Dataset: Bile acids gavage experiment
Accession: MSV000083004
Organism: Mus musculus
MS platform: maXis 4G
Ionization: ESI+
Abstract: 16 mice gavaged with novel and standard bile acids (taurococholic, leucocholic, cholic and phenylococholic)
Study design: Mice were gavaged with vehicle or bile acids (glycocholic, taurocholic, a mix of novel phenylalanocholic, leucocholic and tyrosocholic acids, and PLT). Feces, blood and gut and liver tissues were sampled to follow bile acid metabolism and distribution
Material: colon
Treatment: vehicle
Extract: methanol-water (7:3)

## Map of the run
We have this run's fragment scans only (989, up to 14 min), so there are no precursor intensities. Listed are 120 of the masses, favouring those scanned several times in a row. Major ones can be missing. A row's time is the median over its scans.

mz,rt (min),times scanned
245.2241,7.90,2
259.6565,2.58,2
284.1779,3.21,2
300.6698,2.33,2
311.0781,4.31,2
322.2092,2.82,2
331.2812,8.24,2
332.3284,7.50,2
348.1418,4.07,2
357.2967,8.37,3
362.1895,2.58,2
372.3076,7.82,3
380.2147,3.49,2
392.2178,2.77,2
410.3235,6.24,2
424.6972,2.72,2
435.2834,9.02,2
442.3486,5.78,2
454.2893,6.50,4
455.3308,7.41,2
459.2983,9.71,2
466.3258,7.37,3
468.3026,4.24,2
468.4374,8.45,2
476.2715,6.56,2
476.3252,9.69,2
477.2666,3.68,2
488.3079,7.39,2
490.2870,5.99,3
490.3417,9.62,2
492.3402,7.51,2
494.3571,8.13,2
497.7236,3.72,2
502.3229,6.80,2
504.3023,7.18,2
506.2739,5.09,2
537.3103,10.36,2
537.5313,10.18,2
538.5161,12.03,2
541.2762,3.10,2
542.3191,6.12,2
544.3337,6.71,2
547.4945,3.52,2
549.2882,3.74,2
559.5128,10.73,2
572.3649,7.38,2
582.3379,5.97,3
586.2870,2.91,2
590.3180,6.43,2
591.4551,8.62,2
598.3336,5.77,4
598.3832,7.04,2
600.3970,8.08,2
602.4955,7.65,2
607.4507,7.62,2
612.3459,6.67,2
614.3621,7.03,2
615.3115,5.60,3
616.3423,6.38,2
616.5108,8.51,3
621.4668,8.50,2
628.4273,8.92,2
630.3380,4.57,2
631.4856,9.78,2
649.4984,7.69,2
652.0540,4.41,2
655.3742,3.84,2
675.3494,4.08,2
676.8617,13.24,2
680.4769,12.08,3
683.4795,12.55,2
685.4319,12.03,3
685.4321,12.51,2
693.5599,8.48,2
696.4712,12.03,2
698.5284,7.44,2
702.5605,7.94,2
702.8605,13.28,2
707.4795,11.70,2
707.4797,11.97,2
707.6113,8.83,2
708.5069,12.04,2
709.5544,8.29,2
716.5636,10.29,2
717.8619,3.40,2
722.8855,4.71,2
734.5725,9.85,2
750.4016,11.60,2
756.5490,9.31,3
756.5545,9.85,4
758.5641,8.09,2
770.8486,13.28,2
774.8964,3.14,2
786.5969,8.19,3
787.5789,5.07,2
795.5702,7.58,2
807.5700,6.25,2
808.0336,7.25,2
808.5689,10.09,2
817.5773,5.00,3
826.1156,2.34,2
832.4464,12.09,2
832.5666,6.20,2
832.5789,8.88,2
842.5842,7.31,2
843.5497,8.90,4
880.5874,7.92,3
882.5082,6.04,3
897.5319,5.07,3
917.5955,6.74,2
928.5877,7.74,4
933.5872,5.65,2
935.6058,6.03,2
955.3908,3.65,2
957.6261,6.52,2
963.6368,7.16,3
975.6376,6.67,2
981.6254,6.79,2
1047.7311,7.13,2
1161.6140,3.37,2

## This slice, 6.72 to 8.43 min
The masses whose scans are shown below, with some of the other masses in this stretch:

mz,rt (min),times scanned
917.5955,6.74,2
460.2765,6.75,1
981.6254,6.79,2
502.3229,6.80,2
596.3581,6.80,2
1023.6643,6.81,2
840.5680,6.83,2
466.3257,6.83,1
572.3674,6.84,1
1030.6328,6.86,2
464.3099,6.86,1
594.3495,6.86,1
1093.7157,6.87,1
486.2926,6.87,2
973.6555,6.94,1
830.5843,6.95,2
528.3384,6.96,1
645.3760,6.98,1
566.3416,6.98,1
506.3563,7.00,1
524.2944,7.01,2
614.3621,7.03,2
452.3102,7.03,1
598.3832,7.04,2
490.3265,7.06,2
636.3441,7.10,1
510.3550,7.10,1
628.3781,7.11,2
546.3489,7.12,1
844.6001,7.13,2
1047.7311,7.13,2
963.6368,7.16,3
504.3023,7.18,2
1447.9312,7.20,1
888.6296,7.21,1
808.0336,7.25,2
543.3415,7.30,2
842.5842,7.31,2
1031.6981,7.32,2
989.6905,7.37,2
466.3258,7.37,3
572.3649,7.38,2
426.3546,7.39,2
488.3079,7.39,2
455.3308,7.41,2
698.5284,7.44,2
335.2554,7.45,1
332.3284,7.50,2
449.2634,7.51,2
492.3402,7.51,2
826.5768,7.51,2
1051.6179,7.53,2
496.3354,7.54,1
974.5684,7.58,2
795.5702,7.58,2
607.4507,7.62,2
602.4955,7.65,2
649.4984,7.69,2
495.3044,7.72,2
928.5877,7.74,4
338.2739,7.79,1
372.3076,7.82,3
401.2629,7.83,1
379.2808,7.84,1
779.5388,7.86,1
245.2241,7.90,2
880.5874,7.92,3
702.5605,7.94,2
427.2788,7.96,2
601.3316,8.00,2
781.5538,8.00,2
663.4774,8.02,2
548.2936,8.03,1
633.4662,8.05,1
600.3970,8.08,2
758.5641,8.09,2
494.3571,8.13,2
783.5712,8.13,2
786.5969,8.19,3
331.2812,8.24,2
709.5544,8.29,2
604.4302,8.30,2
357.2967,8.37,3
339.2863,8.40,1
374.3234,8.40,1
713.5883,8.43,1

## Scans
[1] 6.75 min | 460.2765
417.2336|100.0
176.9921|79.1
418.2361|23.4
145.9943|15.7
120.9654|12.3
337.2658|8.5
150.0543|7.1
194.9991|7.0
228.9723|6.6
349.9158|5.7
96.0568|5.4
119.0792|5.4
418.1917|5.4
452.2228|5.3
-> The ion is C21H44NNaO6P+. A better scan would help confirm this.

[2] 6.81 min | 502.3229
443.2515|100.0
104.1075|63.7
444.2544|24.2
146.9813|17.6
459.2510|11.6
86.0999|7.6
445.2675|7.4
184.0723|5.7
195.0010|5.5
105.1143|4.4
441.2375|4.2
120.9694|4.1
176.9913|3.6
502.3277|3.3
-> Level 3: C24H50NO6P | [M+Na]+ | LPC O-16:1 or isomer. Double-bond position and branching are not determined.
Peaks: 104.1075 C5H14NO+; 146.9813 C2H5NaO4P+; 443.2515 C21H41NaO6P+ (C3H9N lost); 445.2675 C21H43NaO6P+ (C3H7N lost); 502.3277 C24H50NNaO6P+ precursor

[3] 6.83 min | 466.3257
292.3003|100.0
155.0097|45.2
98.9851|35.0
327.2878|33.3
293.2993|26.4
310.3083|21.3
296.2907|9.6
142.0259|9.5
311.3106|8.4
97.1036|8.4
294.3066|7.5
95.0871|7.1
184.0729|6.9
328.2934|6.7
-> Ion C23H49NO6P+, likely [M+H]+ of C23H48NO6P; structure open. A better scan would help confirm this. (p = 0.92).
Peaks: 98.9851 H4O4P+; 142.0259 C2H9NO4P+; 155.0097 C3H8O5P+; 184.0729 C5H15NO4P+; 292.3003 C20H38N+; 327.2878 C20H39O3+

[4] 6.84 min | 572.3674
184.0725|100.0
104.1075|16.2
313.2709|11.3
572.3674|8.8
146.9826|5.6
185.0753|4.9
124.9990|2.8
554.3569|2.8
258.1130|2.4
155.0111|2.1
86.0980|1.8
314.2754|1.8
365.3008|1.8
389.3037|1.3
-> Tentatively the lipid LPC 22:4 (C30H54NO7P, [M+H]+). (p = 0.52).
Peaks: 104.1075 C5H14NO+; 184.0725 C5H15NO4P+; 572.3674 C30H55NO7P+ precursor

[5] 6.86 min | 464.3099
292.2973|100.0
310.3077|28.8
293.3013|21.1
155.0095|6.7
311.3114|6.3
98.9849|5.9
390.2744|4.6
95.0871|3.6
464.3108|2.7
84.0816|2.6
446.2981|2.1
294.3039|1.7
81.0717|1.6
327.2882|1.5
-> The ion is C23H47NO6P+. A better scan would help confirm this.

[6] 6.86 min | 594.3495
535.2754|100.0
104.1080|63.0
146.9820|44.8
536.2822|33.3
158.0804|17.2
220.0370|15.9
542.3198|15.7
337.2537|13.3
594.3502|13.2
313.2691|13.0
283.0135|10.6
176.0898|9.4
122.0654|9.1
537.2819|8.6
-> Appears at about the same time as scan 4, and the two masses fit one molecule, C30H54NO7P, as [M+H]+ there and [M+Na]+ here. So this ion is probably C30H54NNaO7P+.
Peaks: 104.1080 C5H14NO+; 146.9820 C2H5NaO4P+; 158.0804 C7H12NO3+; 542.3198 C26H50NNaO7P+ (C4H4 lost); 594.3502 C30H54NNaO7P+ precursor

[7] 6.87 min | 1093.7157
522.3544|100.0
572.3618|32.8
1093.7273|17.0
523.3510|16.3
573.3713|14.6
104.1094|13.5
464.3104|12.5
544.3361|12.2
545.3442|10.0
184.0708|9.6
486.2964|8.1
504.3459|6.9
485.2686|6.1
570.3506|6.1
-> Best ion formula, uncertain: C54H108N2NaO14P2+. Another ion of the same compound would help confirm this. Much of the strong signal is not assigned to this ion.

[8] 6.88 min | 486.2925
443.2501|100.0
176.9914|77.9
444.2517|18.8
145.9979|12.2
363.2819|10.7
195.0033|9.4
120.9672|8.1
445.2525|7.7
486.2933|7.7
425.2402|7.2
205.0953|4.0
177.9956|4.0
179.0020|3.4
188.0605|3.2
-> The ion is C23H46NNaO6P+. A better scan would help confirm this.

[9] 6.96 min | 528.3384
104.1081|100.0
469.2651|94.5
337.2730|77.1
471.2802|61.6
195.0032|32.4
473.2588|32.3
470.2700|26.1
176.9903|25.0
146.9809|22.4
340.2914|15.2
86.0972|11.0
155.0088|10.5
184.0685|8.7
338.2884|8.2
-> Best ion formula, uncertain: C26H52NNaO6P+.

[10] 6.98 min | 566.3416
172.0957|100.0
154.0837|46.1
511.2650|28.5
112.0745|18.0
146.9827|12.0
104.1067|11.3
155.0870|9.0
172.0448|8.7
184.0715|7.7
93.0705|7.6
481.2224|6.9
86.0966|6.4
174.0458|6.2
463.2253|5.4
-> Best ion formula, uncertain: C34H48NO6+. A better scan would help confirm this.

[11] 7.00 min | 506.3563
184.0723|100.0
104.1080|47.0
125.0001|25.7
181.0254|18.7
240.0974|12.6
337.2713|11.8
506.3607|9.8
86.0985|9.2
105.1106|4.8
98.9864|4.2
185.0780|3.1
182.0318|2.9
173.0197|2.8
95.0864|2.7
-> The ion is C26H53NO6P+. A better scan would help confirm this.

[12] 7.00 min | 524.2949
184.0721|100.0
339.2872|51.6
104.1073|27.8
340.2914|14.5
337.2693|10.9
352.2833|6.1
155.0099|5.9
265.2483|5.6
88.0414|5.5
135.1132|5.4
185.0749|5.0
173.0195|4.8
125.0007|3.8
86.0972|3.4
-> Lipid LPS 18:1 (C24H46NO9P, [M+H]+); chains and positions are not fixed. (p = 0.93).
Peaks: 104.1073 C5H14NO+; 155.0099 C3H8O5P+; 352.2833 C21H38NO3+

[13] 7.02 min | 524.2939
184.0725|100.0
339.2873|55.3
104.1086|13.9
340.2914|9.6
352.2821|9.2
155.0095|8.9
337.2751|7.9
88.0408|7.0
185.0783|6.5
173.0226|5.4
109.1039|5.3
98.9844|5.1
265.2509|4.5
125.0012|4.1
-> Likely the lipid LPS 18:1 (C24H46NO9P, [M+H]+). A better scan would help confirm this. (p = 0.71).
Peaks: 98.9844 H4O4P+; 155.0095 C3H8O5P+; 184.0725 C5H15NO4P+; 337.2751 C21H37O3+

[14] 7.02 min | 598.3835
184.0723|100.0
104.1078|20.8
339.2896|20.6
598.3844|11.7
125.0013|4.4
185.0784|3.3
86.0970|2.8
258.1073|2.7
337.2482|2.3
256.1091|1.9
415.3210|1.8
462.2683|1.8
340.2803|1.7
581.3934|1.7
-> lysophosphatidylcholine; LPC 24:5; C32H56NO7P; [M+H]+.
Peaks: 104.1078 C5H14NO+; 339.2896 C21H39O3+; 598.3844 C32H57NO7P+ precursor

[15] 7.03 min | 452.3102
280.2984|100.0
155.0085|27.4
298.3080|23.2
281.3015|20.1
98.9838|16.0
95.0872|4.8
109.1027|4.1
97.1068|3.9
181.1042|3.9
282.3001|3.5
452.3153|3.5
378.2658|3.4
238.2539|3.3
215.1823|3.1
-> Tentatively the lipid LPE O-17:1 (C22H46NO6P, [M+H]+). A better scan would help confirm this. (p = 0.55).
Peaks: 98.9838 H4O4P+; 280.2984 C19H38N+; 452.3153 C22H47NO6P+ precursor

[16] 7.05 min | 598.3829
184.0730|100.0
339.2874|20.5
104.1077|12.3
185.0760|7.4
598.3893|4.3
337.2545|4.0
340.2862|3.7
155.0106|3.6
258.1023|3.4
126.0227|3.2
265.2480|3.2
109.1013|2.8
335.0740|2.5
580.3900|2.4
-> [M+H]+ of LPC 24:5, C32H56NO7P (rule-based lipid annotation). The chain is known only by its carbons and double bonds.
Peaks: 104.1077 C5H14NO+; 184.0730 C5H15NO4P+; 598.3893 C32H57NO7P+ precursor

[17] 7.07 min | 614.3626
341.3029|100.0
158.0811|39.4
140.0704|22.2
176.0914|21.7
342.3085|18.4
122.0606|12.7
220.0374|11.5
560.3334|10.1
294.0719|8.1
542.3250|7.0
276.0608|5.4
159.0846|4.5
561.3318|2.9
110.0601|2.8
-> Best ion formula, uncertain: C28H57NO11P+. Another ion of the same compound would help confirm this.

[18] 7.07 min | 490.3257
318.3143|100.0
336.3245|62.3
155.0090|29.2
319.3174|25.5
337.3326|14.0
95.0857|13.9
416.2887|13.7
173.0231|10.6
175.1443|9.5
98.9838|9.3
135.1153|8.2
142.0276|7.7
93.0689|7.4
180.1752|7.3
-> Best ion formula, uncertain: C25H49NO6P+. (p = 0.59).
Peaks: 93.0689 C7H9+; 95.0857 C7H11+; 98.9838 H4O4P+; 180.1752 C12H22N+; 318.3143 C22H40N+; 336.3245 C22H42NO+
Possible structures for C25H48NO6P [M+H]+ (probability): CCCCCCCCC=CCCCCCCCCC#COCC(O)COP(=O)(O)OCCN 0.15; none of these 0.85

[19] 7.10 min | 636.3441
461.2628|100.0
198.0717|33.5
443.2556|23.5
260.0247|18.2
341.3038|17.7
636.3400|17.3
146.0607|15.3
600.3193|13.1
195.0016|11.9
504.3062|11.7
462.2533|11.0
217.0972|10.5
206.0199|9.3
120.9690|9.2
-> Best ion formula, uncertain: C28H56NNaO11P+. (p = 0.56).
Peaks: 120.9690 C2H2O4P+; 146.0607 C9H8NO+; 206.0199 C4H10NNaO5P+; 217.0972 C8H19NaO3P+; 341.3038 C21H41O3+; 443.2556 C21H41NaO6P+; 461.2628 C21H43NaO7P+; 504.3062 C23H48NNaO7P+

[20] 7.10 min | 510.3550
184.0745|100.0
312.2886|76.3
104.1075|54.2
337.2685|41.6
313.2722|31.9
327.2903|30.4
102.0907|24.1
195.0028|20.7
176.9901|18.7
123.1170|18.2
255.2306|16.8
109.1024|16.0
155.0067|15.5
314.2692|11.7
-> By mass alone: 123.1170 C9H15+, 104.1075 C5H14NO+. No formula scored well. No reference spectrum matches.

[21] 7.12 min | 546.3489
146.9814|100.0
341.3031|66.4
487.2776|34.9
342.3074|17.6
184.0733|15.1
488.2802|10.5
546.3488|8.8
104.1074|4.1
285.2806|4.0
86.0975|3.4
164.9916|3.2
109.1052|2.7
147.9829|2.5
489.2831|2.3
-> Likely the lipid LPC 18:0 (C26H54NO7P, [M+Na]+). A better scan would help confirm this. (p = 0.73).
Peaks: 104.1074 C5H14NO+; 146.9814 C2H5NaO4P+; 487.2776 C23H45NaO7P+ (C3H9N lost); 546.3488 C26H54NNaO7P+ precursor

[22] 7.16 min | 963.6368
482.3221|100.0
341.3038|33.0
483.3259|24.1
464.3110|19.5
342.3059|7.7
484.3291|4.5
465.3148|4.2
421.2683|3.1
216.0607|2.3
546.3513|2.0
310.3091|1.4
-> The ion is C46H97N2O14P2+. (p = 0.95).
Peaks: 341.3038 C21H41O3+

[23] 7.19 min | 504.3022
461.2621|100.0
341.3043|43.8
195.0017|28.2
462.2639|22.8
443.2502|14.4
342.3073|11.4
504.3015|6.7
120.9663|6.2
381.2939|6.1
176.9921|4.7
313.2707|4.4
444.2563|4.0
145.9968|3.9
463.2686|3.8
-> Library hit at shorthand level: LPE 18:0 | C23H48NO7P | [M+Na]+. Branching and the place of the chain on the backbone are not determined.
Peaks: 145.9968 C2H6NNaO3P+; 176.9921 C3H7NaO5P+; 341.3043 C21H41O3+; 461.2621 C21H43NaO7P+ (C2H5N lost); 504.3015 C23H48NNaO7P+ precursor

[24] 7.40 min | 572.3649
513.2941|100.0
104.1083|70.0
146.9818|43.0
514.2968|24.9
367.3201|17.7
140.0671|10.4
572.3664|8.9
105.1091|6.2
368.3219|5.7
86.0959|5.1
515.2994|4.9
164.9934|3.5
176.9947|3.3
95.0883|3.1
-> Ion C28H56NNaO7P+, likely [M+Na]+ of C28H56NO7P; structure open. (p = 0.98).
Peaks: 86.0959 C5H12N+; 146.9818 C2H5NaO4P+; 513.2941 C25H47NaO7P+ (C3H9N lost); 572.3664 C28H56NNaO7P+ precursor

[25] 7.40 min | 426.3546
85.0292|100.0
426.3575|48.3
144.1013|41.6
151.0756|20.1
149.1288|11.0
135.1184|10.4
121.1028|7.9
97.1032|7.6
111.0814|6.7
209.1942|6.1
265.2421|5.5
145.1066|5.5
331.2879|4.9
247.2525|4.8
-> The ion is C25H48NO4+. (p = 1.00).
Peaks: 85.0292 C4H5O2+; 111.0814 C7H11O+; 144.1013 C7H14NO2+; 151.0756 C9H11O2+; 426.3575 C25H48NO4+ precursor

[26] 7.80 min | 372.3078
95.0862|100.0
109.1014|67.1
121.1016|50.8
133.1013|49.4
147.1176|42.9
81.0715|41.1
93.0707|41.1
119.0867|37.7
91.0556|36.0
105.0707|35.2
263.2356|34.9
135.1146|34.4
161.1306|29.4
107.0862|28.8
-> C21H38O4, seen as [M+NH4]+: MG 18:2. The chain is known only by its carbons and double bonds.
Peaks: 93.0707 C7H9+; 95.0862 C7H11+; 105.0707 C8H9+; 107.0862 C8H11+; 109.1014 C8H13+; 121.1016 C9H13+; 133.1013 C10H13+; 147.1176 C11H15+; 263.2356 C18H31O+

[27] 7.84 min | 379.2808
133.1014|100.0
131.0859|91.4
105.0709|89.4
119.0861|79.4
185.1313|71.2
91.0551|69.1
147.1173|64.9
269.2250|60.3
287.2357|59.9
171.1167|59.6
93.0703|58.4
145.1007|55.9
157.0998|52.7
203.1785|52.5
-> Ion C23H39O4+, likely [M+H]+ of C23H38O4; structure open. (p = 0.96).
Peaks: 91.0551 C7H7+; 93.0703 C7H9+; 105.0709 C8H9+; 119.0861 C9H11+; 131.0859 C10H11+; 133.1014 C10H13+; 145.1007 C11H13+; 147.1173 C11H15+; 171.1167 C13H15+; 203.1785 C15H23+; 269.2250 C20H29+; 287.2357 C20H31O+ (C3H8O3 lost)

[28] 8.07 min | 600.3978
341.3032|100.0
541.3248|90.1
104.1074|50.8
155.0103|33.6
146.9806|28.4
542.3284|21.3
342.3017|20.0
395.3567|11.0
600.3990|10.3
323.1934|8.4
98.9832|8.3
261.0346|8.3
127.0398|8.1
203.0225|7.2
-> Likely the lipid LPC 22:1 (C30H60NO7P, [M+Na]+). (p = 0.87).
Peaks: 104.1074 C5H14NO+; 127.0398 C6H7O3+; 341.3032 C21H41O3+; 342.3017 C20H40NO3+; 395.3567 C28H45N+•; 541.3248 C27H51NaO7P+ (C3H9N lost); 600.3990 C30H60NNaO7P+ precursor

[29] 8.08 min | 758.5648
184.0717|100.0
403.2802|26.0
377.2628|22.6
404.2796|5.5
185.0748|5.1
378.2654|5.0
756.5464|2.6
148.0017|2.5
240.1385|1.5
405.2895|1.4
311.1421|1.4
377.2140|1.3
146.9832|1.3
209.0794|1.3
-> The ion is C42H81NO8P+.

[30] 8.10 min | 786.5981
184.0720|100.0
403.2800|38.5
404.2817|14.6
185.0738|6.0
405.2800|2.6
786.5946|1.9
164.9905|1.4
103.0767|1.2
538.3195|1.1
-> [M+H]+ of PC 36:2, C44H84NO8P (rule-based lipid annotation). Sum composition; the individual chains are not resolved.

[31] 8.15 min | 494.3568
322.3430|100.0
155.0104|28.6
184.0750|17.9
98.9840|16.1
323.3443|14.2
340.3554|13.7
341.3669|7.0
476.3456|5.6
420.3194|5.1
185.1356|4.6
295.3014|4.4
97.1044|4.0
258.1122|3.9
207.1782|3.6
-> The ion is C25H53NO6P+. A better scan would help confirm this.

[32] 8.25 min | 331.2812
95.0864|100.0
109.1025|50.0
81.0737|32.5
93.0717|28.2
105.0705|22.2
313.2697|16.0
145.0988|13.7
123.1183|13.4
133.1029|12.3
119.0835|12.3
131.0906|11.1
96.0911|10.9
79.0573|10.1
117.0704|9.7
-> The ion is C19H39O4+.

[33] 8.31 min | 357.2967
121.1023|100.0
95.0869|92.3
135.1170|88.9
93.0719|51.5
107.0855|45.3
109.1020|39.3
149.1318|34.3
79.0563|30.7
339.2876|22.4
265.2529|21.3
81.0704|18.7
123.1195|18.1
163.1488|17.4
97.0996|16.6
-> The ion is C21H41O4+.

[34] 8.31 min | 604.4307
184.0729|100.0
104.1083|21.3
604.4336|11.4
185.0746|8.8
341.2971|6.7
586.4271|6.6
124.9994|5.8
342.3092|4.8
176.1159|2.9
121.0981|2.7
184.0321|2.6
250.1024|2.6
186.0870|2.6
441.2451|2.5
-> Lipid: LPC 24:2 (C32H62NO7P, [M+H]+). Double-bond position and branching are not determined.
Peaks: 124.9994 C2H6O4P+; 184.0729 C5H15NO4P+; 604.4336 C32H63NO7P+ precursor

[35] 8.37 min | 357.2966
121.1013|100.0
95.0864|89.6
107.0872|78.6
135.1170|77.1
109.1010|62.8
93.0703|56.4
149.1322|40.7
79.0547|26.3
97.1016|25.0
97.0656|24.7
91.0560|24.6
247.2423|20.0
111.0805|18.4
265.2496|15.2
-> Ion C21H41O4+, likely [M+H]+ of C21H40O4; structure open. (p = 0.95). Likely class: Glycerolipids.
Peaks: 79.0547 C6H7+; 93.0703 C7H9+; 95.0864 C7H11+; 97.0656 C6H9O+; 97.1016 C7H13+; 109.1010 C8H13+; 111.0805 C7H11O+; 121.1013 C9H13+; 135.1170 C10H15+; 149.1322 C11H17+; 247.2423 C18H31+

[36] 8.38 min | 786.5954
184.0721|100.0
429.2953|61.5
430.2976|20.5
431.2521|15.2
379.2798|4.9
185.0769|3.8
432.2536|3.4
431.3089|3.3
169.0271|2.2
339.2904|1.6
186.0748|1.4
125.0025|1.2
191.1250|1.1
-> Level 3: PC 36:2 | C44H84NO8P | [M+H]+. Only the total of carbons and double bonds is known.
Peaks: 429.2953 C20H46O7P+

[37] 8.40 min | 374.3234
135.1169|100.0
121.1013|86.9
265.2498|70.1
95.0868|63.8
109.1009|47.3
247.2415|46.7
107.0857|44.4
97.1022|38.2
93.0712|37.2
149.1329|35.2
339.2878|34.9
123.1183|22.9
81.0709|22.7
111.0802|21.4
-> Appears at about the same time as scan 35, and together they fit one molecule, C21H40O4, as [M+H]+ there and [M+NH4]+ here. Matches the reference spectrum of MG 18:1: C21H40O4, ion [M+NH4]+. The chain is known only by its carbons and double bonds.
Peaks: 81.0709 C6H9+; 97.1022 C7H13+; 107.0857 C8H11+; 109.1009 C8H13+; 111.0802 C7H11O+; 121.1013 C9H13+; 135.1169 C10H15+; 149.1329 C11H17+; 247.2415 C18H31+; 339.2878 C21H39O3+ (H2O + NH3 lost)

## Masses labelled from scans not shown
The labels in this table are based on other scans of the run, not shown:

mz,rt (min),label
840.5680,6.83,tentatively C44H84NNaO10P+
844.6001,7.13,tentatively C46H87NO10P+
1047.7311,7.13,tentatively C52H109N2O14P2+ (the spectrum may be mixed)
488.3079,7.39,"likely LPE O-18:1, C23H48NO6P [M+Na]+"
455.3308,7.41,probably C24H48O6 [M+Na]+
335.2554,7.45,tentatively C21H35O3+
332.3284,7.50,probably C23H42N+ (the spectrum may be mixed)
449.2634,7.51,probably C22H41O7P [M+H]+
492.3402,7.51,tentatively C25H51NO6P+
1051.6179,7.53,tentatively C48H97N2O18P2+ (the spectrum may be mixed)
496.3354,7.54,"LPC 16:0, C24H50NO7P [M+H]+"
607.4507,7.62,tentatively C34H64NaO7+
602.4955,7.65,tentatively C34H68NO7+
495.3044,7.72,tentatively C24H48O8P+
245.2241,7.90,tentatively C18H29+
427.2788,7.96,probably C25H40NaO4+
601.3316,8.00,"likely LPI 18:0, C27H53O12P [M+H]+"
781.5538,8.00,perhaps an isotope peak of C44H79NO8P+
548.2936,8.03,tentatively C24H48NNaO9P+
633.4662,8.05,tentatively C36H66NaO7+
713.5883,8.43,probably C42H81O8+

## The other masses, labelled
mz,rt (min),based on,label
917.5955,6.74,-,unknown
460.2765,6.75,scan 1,probably C21H44NNaO6P+
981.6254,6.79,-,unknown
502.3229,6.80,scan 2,"tentatively LPC O-16:1 or an isomer, C24H50NO6P [M+Na]+"
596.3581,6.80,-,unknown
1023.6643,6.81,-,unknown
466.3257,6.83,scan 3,probably C23H48NO6P [M+H]+
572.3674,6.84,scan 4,"tentatively LPC 22:4, C30H54NO7P [M+H]+"
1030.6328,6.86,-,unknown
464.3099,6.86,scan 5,probably C23H47NO6P+
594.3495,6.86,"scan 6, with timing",probably [M+Na]+ of the molecule that gives 572.3674 (tentatively LPC 22:4)
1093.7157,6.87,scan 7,tentatively C54H108N2NaO14P2+ (the spectrum may be mixed)
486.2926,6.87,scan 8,probably C23H46NNaO6P+
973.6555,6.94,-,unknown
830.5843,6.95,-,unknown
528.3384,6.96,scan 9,tentatively C26H52NNaO6P+
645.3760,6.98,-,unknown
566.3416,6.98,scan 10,tentatively C34H48NO6+
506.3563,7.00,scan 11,probably C26H53NO6P+
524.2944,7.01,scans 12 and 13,"LPS 18:1, C24H46NO9P [M+H]+"
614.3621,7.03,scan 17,tentatively C28H57NO11P+
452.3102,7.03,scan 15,"tentatively LPE O-17:1, C22H46NO6P [M+H]+"
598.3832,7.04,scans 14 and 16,"LPC 24:5, C32H56NO7P [M+H]+"
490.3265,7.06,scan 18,tentatively C25H49NO6P+
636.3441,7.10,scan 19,tentatively C28H56NNaO11P+
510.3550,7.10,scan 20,unknown
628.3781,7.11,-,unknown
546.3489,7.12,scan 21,"likely LPC 18:0, C26H54NO7P [M+Na]+"
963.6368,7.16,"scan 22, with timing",probably [2M+H]+ of the molecule that gives 504.3023 (putatively LPE 18:0)
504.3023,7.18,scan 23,"putatively LPE 18:0, C23H48NO7P [M+Na]+"
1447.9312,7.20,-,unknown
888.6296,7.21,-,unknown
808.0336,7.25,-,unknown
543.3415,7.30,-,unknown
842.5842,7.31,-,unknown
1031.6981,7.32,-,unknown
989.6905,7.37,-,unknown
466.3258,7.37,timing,probably [M+H]+ of the molecule that gives 488.3079 (likely LPE O-18:1)
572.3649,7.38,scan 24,probably C28H56NO7P [M+Na]+
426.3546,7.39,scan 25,C25H48NO4+
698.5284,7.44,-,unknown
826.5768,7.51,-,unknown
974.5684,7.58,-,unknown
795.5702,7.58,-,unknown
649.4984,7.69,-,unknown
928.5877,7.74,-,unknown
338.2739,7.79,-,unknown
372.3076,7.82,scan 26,"putatively MG 18:2, C21H38O4 [M+NH4]+"
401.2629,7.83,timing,probably [M+Na]+ of the molecule that gives 379.2808 (C23H38O4)
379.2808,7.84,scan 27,probably C23H38O4 [M+H]+
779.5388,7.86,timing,probably [2M+Na]+ of the molecule that gives 379.2808 (C23H38O4)
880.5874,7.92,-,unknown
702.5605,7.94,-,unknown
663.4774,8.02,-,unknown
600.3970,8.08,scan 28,"likely LPC 22:1, C30H60NO7P [M+Na]+"
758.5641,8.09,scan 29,probably C42H81NO8P+
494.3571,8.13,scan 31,probably C25H53NO6P+
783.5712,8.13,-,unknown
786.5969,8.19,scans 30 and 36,"PC 36:2, C44H84NO8P [M+H]+"
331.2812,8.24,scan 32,probably C19H39O4+
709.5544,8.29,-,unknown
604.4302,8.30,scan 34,"LPC 24:2, C32H62NO7P [M+H]+"
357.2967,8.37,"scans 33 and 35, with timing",probably [M+H]+ of the molecule that gives 374.3234 (putatively MG 18:1)
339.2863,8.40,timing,probably [M+H-H2O]+ of the molecule that gives 374.3234 (putatively MG 18:1)
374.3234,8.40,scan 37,"putatively MG 18:1, C21H40O4 [M+NH4]+"

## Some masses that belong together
- At 6.84 min, 2 masses probably come from one molecule, tentatively LPC 22:4 (C30H54NO7P): 572.3674 [M+H]+ and 594.3495 [M+Na]+.
- At 7.18 min, 2 masses probably come from one molecule, putatively LPE 18:0 (C23H48NO7P): 504.3023 [M+Na]+ and 963.6368 [2M+H]+.
- At 7.39 min, 2 masses probably come from one molecule, likely LPE O-18:1 (C23H48NO6P): 488.3079 [M+Na]+ and 466.3258 [M+H]+.
- At 7.84 min, 3 masses probably come from one molecule, C23H38O4: 379.2808 [M+H]+, 401.2629 [M+Na]+ and 779.5388 [2M+Na]+.
- At 8.40 min, 3 masses probably come from one molecule, putatively MG 18:1 (C21H40O4): 374.3234 [M+NH4]+, 357.2967 [M+H]+ and 339.2863 [M+H-H2O]+.